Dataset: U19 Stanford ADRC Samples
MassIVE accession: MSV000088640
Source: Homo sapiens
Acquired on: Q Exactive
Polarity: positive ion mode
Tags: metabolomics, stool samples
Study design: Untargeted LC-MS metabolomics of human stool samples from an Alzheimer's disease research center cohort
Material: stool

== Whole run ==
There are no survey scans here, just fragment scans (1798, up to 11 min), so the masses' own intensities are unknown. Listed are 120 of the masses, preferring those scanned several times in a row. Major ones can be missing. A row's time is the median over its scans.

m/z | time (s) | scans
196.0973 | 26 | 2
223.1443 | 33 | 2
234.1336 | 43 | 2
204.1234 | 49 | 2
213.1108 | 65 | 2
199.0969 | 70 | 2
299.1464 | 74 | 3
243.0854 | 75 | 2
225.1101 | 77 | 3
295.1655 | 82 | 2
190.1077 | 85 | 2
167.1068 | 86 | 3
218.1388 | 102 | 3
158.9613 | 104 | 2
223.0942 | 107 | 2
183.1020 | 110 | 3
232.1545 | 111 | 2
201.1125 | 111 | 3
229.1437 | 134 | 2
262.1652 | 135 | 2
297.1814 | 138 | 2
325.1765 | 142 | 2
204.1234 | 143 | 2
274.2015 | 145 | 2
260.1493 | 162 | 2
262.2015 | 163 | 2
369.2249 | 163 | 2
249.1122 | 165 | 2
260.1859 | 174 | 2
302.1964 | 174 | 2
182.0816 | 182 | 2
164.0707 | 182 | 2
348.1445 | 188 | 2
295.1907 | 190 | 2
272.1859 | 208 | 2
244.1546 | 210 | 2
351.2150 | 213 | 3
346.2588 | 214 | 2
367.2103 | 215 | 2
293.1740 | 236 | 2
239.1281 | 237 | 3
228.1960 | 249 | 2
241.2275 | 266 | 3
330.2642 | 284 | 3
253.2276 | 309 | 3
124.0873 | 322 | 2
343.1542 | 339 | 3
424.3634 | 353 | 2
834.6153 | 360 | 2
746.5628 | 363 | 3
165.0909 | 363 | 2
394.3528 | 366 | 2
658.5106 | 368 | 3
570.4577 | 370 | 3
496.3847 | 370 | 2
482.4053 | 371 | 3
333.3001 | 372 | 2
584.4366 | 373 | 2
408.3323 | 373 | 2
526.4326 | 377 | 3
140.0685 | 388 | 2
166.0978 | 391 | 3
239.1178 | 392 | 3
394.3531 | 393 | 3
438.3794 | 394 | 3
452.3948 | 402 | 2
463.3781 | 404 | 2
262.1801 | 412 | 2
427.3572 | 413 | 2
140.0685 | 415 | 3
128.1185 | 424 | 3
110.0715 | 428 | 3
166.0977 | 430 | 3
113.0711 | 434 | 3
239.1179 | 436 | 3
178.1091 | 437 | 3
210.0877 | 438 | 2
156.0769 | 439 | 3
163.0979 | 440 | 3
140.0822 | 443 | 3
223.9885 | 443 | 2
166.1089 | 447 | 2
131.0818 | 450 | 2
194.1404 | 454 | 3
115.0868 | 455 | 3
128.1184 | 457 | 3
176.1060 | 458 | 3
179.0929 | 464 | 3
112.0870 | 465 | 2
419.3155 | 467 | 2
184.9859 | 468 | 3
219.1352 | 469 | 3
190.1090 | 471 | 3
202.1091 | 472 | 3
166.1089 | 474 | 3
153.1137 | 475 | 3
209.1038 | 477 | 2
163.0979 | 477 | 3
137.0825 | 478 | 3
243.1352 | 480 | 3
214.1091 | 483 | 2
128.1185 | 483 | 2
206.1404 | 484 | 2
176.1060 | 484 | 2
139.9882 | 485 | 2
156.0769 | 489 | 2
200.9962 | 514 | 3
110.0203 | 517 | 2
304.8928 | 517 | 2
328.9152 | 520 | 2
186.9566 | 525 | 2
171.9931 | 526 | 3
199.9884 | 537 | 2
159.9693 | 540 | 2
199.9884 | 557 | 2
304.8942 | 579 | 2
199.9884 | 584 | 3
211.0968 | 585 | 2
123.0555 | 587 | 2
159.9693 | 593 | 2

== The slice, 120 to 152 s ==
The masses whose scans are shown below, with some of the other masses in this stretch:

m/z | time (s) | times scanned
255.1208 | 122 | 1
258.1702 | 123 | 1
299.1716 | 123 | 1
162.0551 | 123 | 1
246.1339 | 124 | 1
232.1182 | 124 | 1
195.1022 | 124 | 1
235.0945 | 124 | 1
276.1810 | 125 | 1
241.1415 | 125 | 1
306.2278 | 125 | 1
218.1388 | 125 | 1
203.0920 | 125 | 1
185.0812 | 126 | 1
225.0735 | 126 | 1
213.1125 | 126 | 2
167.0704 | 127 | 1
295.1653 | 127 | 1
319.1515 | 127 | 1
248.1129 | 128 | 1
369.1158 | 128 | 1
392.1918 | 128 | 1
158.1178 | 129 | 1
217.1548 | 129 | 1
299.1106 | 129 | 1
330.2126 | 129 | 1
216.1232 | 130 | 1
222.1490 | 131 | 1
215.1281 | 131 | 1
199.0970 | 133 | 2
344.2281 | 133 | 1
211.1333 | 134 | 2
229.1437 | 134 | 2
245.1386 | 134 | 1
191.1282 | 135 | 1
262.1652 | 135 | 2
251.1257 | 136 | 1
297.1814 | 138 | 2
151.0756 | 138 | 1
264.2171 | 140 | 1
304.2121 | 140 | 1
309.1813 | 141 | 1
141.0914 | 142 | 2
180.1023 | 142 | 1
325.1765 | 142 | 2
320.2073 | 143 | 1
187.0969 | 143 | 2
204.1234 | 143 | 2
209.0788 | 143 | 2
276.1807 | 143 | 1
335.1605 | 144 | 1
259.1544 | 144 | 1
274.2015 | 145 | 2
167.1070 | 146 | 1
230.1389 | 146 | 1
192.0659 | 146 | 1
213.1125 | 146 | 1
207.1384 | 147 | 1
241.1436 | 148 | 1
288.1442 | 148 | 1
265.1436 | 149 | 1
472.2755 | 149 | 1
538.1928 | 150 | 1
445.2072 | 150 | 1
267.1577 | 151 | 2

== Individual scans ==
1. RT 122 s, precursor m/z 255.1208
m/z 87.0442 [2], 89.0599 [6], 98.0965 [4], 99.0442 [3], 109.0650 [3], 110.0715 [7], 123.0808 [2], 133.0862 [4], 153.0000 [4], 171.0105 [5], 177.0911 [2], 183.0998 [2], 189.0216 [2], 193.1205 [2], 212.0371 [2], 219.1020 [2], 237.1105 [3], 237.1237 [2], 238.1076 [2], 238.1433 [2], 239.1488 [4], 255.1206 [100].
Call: Best ion formula, uncertain: C11H20NaO5+. The call may need more than this one scan.

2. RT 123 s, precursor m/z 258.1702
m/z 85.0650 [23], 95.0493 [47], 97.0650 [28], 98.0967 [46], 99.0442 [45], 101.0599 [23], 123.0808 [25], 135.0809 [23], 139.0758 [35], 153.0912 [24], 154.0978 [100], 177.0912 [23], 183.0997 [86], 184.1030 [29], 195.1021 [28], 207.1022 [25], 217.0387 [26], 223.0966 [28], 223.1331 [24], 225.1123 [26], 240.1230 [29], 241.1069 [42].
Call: The ion is C13H24NO4+.
Peak assignments:
- 223.1331 = C13H19O3+ (loss of H2O + NH3)
- 195.1021 = C11H15O3+
- 177.0912 = C11H13O2+
- 153.0912 = C9H13O2+
- 139.0758 = C8H11O2+
- 135.0809 = C9H11O+
- 123.0808 = C8H11O+
- 101.0599 = C5H9O2+
- 99.0442 = C5H7O2+
- 97.0650 = C6H9O+
- 95.0493 = C6H7O+
- 85.0650 = C5H9O+

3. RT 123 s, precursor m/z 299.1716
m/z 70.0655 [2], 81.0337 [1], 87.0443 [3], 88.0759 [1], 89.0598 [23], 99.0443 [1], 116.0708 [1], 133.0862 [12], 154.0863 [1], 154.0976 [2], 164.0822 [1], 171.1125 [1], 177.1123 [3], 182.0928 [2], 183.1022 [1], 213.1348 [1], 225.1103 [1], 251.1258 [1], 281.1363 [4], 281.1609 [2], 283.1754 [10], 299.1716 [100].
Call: Small ions: 154.0976 C7H12N3O+, 133.0862 C6H13O3+, 116.0708 C5H10NO2+, 99.0443 C5H7O2+, 89.0598 C4H9O2+, 88.0759 C4H10NO+, 87.0443 C4H7O2+, 70.0655 C4H8N+.

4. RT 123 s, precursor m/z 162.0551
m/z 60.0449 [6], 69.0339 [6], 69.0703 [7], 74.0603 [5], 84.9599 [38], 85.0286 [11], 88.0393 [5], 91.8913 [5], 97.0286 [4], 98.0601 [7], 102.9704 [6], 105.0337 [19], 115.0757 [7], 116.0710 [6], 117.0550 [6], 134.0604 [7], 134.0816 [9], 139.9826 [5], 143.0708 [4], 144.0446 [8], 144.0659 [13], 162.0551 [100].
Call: Best ion formula, uncertain: C9H8NO2+.

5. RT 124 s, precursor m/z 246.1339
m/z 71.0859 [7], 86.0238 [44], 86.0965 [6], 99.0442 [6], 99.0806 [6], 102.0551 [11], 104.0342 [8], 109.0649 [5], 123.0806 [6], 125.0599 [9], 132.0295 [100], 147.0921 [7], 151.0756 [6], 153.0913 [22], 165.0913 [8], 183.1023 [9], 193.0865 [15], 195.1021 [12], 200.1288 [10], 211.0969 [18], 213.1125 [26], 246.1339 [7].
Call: The ion is C11H20NO5+. This scan alone may not settle the call.
Peak assignments:
- 246.1339 = C11H20NO5+ (precursor)
- 211.0969 = C11H15O4+ (loss of H2O + NH3)
- 200.1288 = C10H18NO3+ (loss of CH2O2)
- 193.0865 = C11H13O3+ (loss of 2 H2O + NH3)
- 183.1023 = C10H15O3+ (loss of CH5NO2)
- 165.0913 = C10H13O2+
- 153.0913 = C9H13O2+ (loss of C2H7NO3)
- 151.0756 = C9H11O2+
- 125.0599 = C7H9O2+
- 123.0806 = C8H11O+
- 109.0649 = C7H9O+
- 99.0806 = C6H11O+
- 99.0442 = C5H7O2+
- 71.0859 = C5H11+

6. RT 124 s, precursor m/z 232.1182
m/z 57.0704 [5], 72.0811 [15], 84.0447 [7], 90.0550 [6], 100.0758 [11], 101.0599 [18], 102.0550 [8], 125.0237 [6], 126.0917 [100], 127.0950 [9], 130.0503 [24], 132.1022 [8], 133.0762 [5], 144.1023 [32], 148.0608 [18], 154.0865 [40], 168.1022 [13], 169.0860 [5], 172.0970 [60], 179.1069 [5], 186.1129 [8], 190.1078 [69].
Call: C10H18NO5+; most likely C10H17NO5 as [M+H]+. No structure assigned. Class: Carboxylic acids and derivatives.
Peak assignments:
- 190.1078 = C8H16NO4+ (loss of C2H2O)
- 186.1129 = C9H16NO3+ (loss of CH2O2)
- 172.0970 = C8H14NO3+ (loss of C2H4O2)
- 169.0860 = C9H13O3+ (loss of CH5NO2)
- 168.1022 = C9H14NO2+ (loss of CH2O2 + H2O)
- 154.0865 = C8H12NO2+ (loss of C2H6O3)
- 148.0608 = C5H10NO4+ (loss of C5H8O)
- 144.1023 = C7H14NO2+ (loss of C3H4O3)
- 132.1022 = C6H14NO2+
- 130.0503 = C5H8NO3+
- 126.0917 = C7H12NO+
- 125.0237 = C6H5O3+
- 102.0550 = C4H8NO2+
- 101.0599 = C5H9O2+
- 100.0758 = C5H10NO+
- 90.0550 = C3H8NO2+
- 84.0447 = C4H6NO+
- 72.0811 = C4H10N+
- 57.0704 = C4H9+

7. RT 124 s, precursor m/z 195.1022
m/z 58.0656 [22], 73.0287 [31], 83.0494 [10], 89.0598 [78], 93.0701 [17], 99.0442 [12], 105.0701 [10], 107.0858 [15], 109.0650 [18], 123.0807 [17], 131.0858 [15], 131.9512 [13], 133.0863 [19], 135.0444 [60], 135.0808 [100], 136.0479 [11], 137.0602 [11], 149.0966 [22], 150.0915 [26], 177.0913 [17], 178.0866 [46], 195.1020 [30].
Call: The ion is C11H15O3+.
Peak assignments:
- 195.1020 = C11H15O3+ (precursor)
- 177.0913 = C11H13O2+ (loss of H2O)
- 149.0966 = C10H13O+ (loss of CH2O2)
- 137.0602 = C8H9O2+ (loss of C3H6O)
- 135.0808 = C9H11O+ (loss of C2H4O2)
- 135.0444 = C8H7O2+ (loss of C3H8O)
- 131.0858 = C10H11+ (loss of CH2O2 + H2O)
- 123.0807 = C8H11O+ (loss of C3H4O2)
- 109.0650 = C7H9O+ (loss of C4H6O2)
- 107.0858 = C8H11+ (loss of C3H4O3)
- 105.0701 = C8H9+ (loss of C3H6O3)
- 99.0442 = C5H7O2+ (loss of C6H8O)
- 93.0701 = C7H9+
- 83.0494 = C5H7O+
- 73.0287 = C3H5O2+

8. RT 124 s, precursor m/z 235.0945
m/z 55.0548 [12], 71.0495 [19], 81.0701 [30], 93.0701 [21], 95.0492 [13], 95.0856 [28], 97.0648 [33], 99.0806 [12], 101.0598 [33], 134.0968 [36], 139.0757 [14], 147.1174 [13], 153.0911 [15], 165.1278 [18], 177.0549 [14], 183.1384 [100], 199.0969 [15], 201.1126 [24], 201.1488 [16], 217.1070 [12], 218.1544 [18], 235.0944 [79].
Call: Small ions: 101.0598 C5H9O2+, 99.0806 C6H11O+, 97.0648 C6H9O+, 95.0856 C7H11+, 95.0492 C6H7O+, 93.0701 C7H9+, 81.0701 C6H9+, 71.0495 C4H7O+, 55.0548 C4H7+.

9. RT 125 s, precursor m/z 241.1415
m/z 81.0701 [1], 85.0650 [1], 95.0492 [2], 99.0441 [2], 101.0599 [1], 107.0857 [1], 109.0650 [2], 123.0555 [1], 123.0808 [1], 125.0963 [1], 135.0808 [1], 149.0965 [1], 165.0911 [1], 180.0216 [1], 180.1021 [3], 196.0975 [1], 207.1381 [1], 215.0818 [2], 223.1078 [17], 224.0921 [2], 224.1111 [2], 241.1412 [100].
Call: Small ions: 101.0599 C5H9O2+, 99.0441 C5H7O2+, 85.0650 C5H9O+.

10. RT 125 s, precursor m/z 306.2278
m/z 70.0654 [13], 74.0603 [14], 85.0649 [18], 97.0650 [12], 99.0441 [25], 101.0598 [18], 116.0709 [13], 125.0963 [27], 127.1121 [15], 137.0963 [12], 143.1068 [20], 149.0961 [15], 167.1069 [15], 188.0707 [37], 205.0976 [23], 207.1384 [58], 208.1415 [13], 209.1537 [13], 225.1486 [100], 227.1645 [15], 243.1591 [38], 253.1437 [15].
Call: Best ion formula, uncertain: C15H32NO5+. This scan alone may not settle the call.
Peak assignments:
- 243.1591 = C13H23O4+
- 227.1645 = C13H23O3+
- 225.1486 = C13H21O3+
- 209.1537 = C13H21O2+
- 207.1384 = C13H19O2+
- 167.1069 = C10H15O2+
- 149.0961 = C10H13O+
- 143.1068 = C8H15O2+
- 137.0963 = C9H13O+
- 127.1121 = C8H15O+
- 125.0963 = C8H13O+
- 101.0598 = C5H9O2+
- 99.0441 = C5H7O2+
- 97.0650 = C6H9O+
- 85.0649 = C5H9O+

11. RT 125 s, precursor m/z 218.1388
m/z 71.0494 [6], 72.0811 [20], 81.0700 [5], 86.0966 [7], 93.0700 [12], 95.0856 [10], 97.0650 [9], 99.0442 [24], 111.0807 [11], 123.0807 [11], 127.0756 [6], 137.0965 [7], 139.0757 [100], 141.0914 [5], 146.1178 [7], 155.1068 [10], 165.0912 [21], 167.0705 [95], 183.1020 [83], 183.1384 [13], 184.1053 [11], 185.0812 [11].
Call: The ion is C10H20NO4+.
Peak assignments:
- 183.1020 = C10H15O3+ (loss of H2O + NH3)
- 165.0912 = C10H13O2+ (loss of 2 H2O + NH3)
- 155.1068 = C9H15O2+ (loss of CH5NO2)
- 141.0914 = C8H13O2+ (loss of C2H7NO2)
- 139.0757 = C8H11O2+
- 137.0965 = C9H13O+
- 127.0756 = C7H11O2+ (loss of C3H9NO2)
- 123.0807 = C8H11O+
- 111.0807 = C7H11O+
- 99.0442 = C5H7O2+
- 97.0650 = C6H9O+
- 95.0856 = C7H11+
- 93.0700 = C7H9+
- 81.0700 = C6H9+
- 71.0494 = C4H7O+

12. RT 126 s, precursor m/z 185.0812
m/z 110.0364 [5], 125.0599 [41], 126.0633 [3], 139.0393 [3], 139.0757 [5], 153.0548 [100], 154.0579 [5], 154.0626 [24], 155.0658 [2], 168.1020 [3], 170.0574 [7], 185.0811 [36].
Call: The ion is C9H13O4+.
Peak assignments:
- 185.0811 = C9H13O4+ (precursor)
- 154.0626 = C8H10O3+•
- 153.0548 = C8H9O3+ (loss of CH4O)
- 139.0757 = C8H11O2+ (loss of CH2O2)
- 125.0599 = C7H9O2+ (loss of C2H4O2)

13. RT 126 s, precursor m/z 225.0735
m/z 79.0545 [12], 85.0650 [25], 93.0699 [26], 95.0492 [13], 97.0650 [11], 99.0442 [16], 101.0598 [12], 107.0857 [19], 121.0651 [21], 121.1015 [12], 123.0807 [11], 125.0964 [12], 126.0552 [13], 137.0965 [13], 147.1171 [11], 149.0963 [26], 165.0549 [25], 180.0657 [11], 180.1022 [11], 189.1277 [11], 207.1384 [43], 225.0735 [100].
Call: C9H14NaO5+; most likely C9H14O5 as [M+Na]+. No structure assigned.
Peak assignments:
- 225.0735 = C9H14NaO5+ (precursor)
- 165.0549 = C9H9O3+
- 123.0807 = C8H11O+
- 121.0651 = C8H9O+
- 107.0857 = C8H11+
- 101.0598 = C5H9O2+
- 99.0442 = C5H7O2+
- 97.0650 = C6H9O+
- 95.0492 = C6H7O+
- 93.0699 = C7H9+
- 85.0650 = C5H9O+
- 79.0545 = C6H7+

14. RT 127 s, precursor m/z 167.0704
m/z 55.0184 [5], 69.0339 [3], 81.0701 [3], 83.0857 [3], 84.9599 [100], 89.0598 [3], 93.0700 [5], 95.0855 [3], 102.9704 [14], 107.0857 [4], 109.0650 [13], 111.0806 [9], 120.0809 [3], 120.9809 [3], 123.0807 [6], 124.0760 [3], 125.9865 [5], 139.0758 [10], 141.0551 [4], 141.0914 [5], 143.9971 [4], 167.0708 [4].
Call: The ion is C9H11O3+. Much of the strong signal is not assigned to this ion.

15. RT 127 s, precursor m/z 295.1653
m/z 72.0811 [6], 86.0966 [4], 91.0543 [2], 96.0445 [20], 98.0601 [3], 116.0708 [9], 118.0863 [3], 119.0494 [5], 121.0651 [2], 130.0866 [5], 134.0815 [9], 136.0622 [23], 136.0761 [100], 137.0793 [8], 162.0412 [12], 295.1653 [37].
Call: The ion is C15H23N2O4+. Class: Carboxylic acids and derivatives.
Peak assignments:
- 295.1653 = C15H23N2O4+ (precursor)
- 136.0761 = C8H10NO+
- 134.0815 = C5H12NO3+
- 130.0866 = C6H12NO2+
- 119.0494 = C8H7O+
- 116.0708 = C5H10NO2+
- 96.0445 = C5H6NO+
- 86.0966 = C5H12N+
- 72.0811 = C4H10N+

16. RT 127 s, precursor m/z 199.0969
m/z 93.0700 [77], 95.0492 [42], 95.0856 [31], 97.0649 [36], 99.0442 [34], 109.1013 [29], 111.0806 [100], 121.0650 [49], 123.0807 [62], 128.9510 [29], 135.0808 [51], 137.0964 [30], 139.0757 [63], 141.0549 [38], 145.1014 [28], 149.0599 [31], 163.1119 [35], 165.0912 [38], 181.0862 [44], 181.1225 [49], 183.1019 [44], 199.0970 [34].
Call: The ion is C10H15O4+.
Peak assignments:
- 199.0970 = C10H15O4+ (precursor)
- 181.0862 = C10H13O3+ (loss of H2O)
- 149.0599 = C9H9O2+
- 141.0549 = C7H9O3+ (loss of C3H6O)
- 139.0757 = C8H11O2+ (loss of C2H4O2)
- 137.0964 = C9H13O+ (loss of CH2O3)
- 135.0808 = C9H11O+ (loss of CH2O2 + H2O)
- 123.0807 = C8H11O+ (loss of C2H4O3)
- 121.0650 = C8H9O+ (loss of C2H6O3)
- 111.0806 = C7H11O+ (loss of C3H4O3)
- 109.1013 = C8H13+ (loss of C2H2O4)
- 99.0442 = C5H7O2+
- 97.0649 = C6H9O+
- 95.0856 = C7H11+
- 95.0492 = C6H7O+
- 93.0700 = C7H9+

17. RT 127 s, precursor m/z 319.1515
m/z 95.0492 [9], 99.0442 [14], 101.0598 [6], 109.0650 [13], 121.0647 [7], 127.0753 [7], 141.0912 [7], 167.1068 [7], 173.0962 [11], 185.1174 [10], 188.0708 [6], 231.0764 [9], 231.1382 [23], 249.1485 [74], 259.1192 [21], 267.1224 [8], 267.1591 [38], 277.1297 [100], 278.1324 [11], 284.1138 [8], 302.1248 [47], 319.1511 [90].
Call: Best ion formula, uncertain: C14H19N6O3+. This scan alone may not settle the call.
Peak assignments:
- 319.1511 = C14H19N6O3+ (precursor)
- 302.1248 = C14H16N5O3+ (loss of NH3)
- 284.1138 = C14H14N5O2+ (loss of H2O + NH3)
- 277.1297 = C13H17N4O3+ (loss of CH2N2)
- 259.1192 = C13H15N4O2+ (loss of CH4N2O)
- 249.1485 = C13H19N3O2+•
- 231.0764 = C12H11N2O3+ (loss of C2H8N4)
- 188.0708 = C11H10NO2+
- 185.1174 = C10H17O3+
- 167.1068 = C10H15O2+
- 141.0912 = C8H13O2+
- 127.0753 = C7H11O2+
- 121.0647 = C8H9O+
- 109.0650 = C7H9O+
- 101.0598 = C5H9O2+
- 99.0442 = C5H7O2+
- 95.0492 = C6H7O+

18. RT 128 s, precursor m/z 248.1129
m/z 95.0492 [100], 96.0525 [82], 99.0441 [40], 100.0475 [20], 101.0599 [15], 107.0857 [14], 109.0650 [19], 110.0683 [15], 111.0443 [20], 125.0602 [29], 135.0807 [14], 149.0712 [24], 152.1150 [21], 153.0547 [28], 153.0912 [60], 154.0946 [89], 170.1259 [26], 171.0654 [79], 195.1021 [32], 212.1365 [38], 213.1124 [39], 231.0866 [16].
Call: C10H18NO6+; most likely C10H14O6 as [M+NH4]+. No structure assigned.
Peak assignments:
- 231.0866 = C10H15O6+ (loss of NH3)
- 171.0654 = C8H11O4+ (loss of C2H7NO2)
- 153.0912 = C9H13O2+ (loss of CH5NO4)
- 153.0547 = C8H9O3+
- 135.0807 = C9H11O+
- 125.0602 = C7H9O2+
- 111.0443 = C6H7O2+
- 109.0650 = C7H9O+
- 107.0857 = C8H11+
- 101.0599 = C5H9O2+
- 99.0441 = C5H7O2+
- 95.0492 = C6H7O+

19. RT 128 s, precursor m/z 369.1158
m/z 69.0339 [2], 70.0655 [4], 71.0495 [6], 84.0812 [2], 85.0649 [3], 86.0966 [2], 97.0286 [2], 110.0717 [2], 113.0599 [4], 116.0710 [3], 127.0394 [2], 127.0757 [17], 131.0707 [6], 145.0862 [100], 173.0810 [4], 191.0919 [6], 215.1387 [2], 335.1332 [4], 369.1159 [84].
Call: Small ions: 145.0862 C7H13O3+, 131.0707 C6H11O3+, 127.0757 C7H11O2+, 71.0495 C4H7O+.

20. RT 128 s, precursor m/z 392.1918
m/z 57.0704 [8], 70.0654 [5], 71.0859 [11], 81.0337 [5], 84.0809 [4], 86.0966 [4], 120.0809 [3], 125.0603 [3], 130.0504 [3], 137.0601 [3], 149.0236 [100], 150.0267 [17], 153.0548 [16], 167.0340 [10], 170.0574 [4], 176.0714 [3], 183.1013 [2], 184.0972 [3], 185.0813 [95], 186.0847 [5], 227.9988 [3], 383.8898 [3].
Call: Best ion formula, uncertain: C17H30NO9+.
Peak assignments:
- 185.0813 = C9H13O4+
- 167.0340 = C8H7O4+
- 153.0548 = C8H9O3+
- 149.0236 = C8H5O3+
- 81.0337 = C5H5O+
- 71.0859 = C5H11+
- 57.0704 = C4H9+

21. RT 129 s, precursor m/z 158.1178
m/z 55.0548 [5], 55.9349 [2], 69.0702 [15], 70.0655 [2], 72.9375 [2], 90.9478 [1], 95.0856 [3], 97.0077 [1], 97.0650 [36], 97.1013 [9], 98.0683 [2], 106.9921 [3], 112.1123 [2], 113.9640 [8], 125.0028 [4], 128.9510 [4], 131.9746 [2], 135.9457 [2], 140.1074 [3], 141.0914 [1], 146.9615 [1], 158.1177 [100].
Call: The ion is C8H16NO2+.
Peak assignments:
- 158.1177 = C8H16NO2+ (precursor)
- 140.1074 = C8H14NO+ (loss of H2O)
- 112.1123 = C7H14N+ (loss of CH2O2)
- 97.1013 = C7H13+ (loss of CH3NO2)
- 97.0650 = C6H9O+ (loss of C2H7NO)
- 95.0856 = C7H11+ (loss of CH5NO2)
- 70.0655 = C4H8N+ (loss of C4H8O2)
- 69.0702 = C5H9+ (loss of C3H7NO2)
- 55.0548 = C4H7+

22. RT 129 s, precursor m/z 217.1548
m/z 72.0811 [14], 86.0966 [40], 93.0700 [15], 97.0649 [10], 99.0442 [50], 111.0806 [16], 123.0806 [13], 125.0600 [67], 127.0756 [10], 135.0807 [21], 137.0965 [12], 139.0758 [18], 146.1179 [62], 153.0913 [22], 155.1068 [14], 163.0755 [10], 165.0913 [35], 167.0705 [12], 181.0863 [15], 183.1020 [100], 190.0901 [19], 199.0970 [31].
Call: C10H21N2O3+; most likely C10H20N2O3 as [M+H]+. No structure assigned.
Peak assignments:
- 155.1068 = C9H15O2+ (loss of CH6N2O)
- 153.0913 = C9H13O2+
- 146.1179 = C7H16NO2+ (loss of C3H5NO)
- 139.0758 = C8H11O2+
- 137.0965 = C9H13O+
- 135.0807 = C9H11O+
- 127.0756 = C7H11O2+ (loss of C3H10N2O)
- 125.0600 = C7H9O2+
- 123.0806 = C8H11O+
- 111.0806 = C7H11O+
- 99.0442 = C5H7O2+
- 97.0649 = C6H9O+
- 93.0700 = C7H9+
- 86.0966 = C5H12N+
- 72.0811 = C4H10N+

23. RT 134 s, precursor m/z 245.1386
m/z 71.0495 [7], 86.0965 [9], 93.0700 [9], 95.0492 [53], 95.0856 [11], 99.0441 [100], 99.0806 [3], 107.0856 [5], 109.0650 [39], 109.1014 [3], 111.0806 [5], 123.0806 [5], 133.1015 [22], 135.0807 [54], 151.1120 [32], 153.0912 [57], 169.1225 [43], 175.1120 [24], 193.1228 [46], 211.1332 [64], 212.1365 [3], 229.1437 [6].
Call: Best ion formula, uncertain: C12H21O5+.
Peak assignments:
- 169.1225 = C10H17O2+ (loss of C2H4O3)
- 153.0912 = C9H13O2+ (loss of C3H8O3)
- 151.1120 = C10H15O+ (loss of C2H6O4)
- 135.0807 = C9H11O+
- 133.1015 = C10H13+
- 123.0806 = C8H11O+
- 111.0806 = C7H11O+
- 109.0650 = C7H9O+
- 107.0856 = C8H11+
- 99.0441 = C5H7O2+
- 95.0856 = C7H11+
- 95.0492 = C6H7O+
- 93.0700 = C7H9+
- 71.0495 = C4H7O+

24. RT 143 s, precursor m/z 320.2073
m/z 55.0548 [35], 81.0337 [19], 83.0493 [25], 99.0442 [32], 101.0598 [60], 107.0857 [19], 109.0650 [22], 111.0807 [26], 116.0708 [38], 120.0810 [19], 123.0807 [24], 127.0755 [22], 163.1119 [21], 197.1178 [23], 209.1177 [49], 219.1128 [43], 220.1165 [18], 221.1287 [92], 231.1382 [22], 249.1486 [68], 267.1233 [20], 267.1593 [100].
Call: Best ion formula, uncertain: C15H30NO6+. Another ion of the same compound would help confirm this.
Peak assignments:
- 267.1593 = C15H23O4+ (loss of 2 H2O + NH3)
- 249.1486 = C15H21O3+
- 231.1382 = C15H19O2+
- 209.1177 = C12H17O3+
- 163.1119 = C11H15O+
- 127.0755 = C7H11O2+
- 123.0807 = C8H11O+
- 120.0810 = C8H10N+
- 116.0708 = C5H10NO2+
- 111.0807 = C7H11O+
- 109.0650 = C7H9O+
- 107.0857 = C8H11+
- 101.0598 = C5H9O2+
- 99.0442 = C5H7O2+
- 83.0493 = C5H7O+
- 81.0337 = C5H5O+
- 55.0548 = C4H7+

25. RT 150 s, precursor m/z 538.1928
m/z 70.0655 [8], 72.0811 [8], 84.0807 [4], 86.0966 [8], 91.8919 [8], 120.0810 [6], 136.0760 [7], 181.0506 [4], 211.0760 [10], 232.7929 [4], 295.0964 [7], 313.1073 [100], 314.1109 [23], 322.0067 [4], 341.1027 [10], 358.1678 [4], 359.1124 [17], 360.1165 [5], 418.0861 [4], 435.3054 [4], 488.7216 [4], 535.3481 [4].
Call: Small ions: 136.0760 C8H10NO+, 120.0810 C8H10N+, 86.0966 C5H12N+, 72.0811 C4H10N+, 70.0655 C4H8N+.

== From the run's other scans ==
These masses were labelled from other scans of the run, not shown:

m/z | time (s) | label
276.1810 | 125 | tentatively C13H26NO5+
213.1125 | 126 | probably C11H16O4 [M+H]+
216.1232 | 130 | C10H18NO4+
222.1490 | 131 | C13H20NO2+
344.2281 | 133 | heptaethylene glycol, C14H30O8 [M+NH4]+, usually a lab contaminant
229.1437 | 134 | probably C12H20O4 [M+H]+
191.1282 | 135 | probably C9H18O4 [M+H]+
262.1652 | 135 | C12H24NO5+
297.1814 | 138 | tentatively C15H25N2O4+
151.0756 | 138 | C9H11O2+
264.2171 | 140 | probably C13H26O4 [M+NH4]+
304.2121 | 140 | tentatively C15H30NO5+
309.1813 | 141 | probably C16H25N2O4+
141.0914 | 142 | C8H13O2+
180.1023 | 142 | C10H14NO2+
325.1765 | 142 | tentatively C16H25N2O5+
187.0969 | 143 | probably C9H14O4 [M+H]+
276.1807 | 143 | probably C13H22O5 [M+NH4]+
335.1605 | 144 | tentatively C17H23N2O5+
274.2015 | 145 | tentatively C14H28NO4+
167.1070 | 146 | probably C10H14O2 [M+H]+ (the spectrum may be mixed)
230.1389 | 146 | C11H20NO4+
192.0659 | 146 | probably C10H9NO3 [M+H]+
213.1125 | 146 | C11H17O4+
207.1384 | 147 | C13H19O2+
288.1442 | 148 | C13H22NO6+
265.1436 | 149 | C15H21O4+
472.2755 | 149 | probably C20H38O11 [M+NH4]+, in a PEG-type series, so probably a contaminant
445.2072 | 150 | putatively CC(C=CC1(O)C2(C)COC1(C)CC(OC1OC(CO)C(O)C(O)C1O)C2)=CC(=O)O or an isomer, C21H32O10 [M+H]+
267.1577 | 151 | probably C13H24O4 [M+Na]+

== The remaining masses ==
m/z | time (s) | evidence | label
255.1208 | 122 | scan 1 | tentatively C11H20NaO5+
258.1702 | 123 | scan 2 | C13H24NO4+
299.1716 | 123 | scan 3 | unknown
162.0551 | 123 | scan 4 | tentatively C9H8NO2+
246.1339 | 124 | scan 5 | probably C11H20NO5+
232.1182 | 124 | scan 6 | probably C10H17NO5 [M+H]+
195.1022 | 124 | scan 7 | C11H15O3+
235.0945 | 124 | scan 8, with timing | probably [M+Na]+ of the molecule that gives 213.1125 (C11H16O4)
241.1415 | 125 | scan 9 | unknown
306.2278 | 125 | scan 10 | tentatively C15H32NO5+
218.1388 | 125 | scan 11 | C10H20NO4+
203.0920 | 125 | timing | probably [M+H]+ of the molecule that gives 225.0735 (C9H14O5)
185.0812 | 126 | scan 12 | C9H13O4+
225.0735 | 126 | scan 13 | probably C9H14O5 [M+Na]+
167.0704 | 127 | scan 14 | probably C9H11O3+ (the spectrum may be mixed)
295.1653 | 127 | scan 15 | C15H23N2O4+
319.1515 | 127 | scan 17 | tentatively C14H19N6O3+
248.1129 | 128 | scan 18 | probably C10H14O6 [M+NH4]+
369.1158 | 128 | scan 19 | unknown
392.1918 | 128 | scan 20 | tentatively C17H30NO9+
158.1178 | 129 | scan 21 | C8H16NO2+
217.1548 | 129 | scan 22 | probably C10H20N2O3 [M+H]+
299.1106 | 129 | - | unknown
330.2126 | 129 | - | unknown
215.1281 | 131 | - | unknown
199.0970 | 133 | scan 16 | C10H15O4+
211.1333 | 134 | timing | probably [M+H-H2O]+ of the molecule that gives 229.1437 (C12H20O4)
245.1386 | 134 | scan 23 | tentatively C12H21O5+
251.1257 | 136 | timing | probably [M+Na]+ of the molecule that gives 229.1437 (C12H20O4)
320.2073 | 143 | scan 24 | tentatively C15H30NO6+
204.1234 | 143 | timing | probably [M+NH4]+ of the molecule that gives 187.0969 (C9H14O4)
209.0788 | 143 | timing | probably [M+Na]+ of the molecule that gives 187.0969 (C9H14O4)
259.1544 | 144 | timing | probably [M+H]+ of the molecule that gives 276.1807 (C13H22O5)
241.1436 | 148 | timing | probably [M+H-H2O]+ of the molecule that gives 276.1807 (C13H22O5)
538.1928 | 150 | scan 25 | unknown

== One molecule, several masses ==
- At 126 s, 2 masses probably come from one molecule, C9H14O5: 225.0735 [M+Na]+ and 203.0920 [M+H]+.
- At 126 s, 2 masses probably come from one molecule, C11H16O4: 213.1125 [M+H]+ and 235.0945 [M+Na]+.
- At 134 s, 3 masses probably come from one molecule, C12H20O4: 229.1437 [M+H]+, 251.1257 [M+Na]+ and 211.1333 [M+H-H2O]+.
- At 143 s, 3 masses probably come from one molecule, C9H14O4: 187.0969 [M+H]+, 209.0788 [M+Na]+ and 204.1234 [M+NH4]+.
- At 143 s, 3 masses probably come from one molecule, C13H22O5: 276.1807 [M+NH4]+, 259.1544 [M+H]+ and 241.1436 [M+H-H2O]+.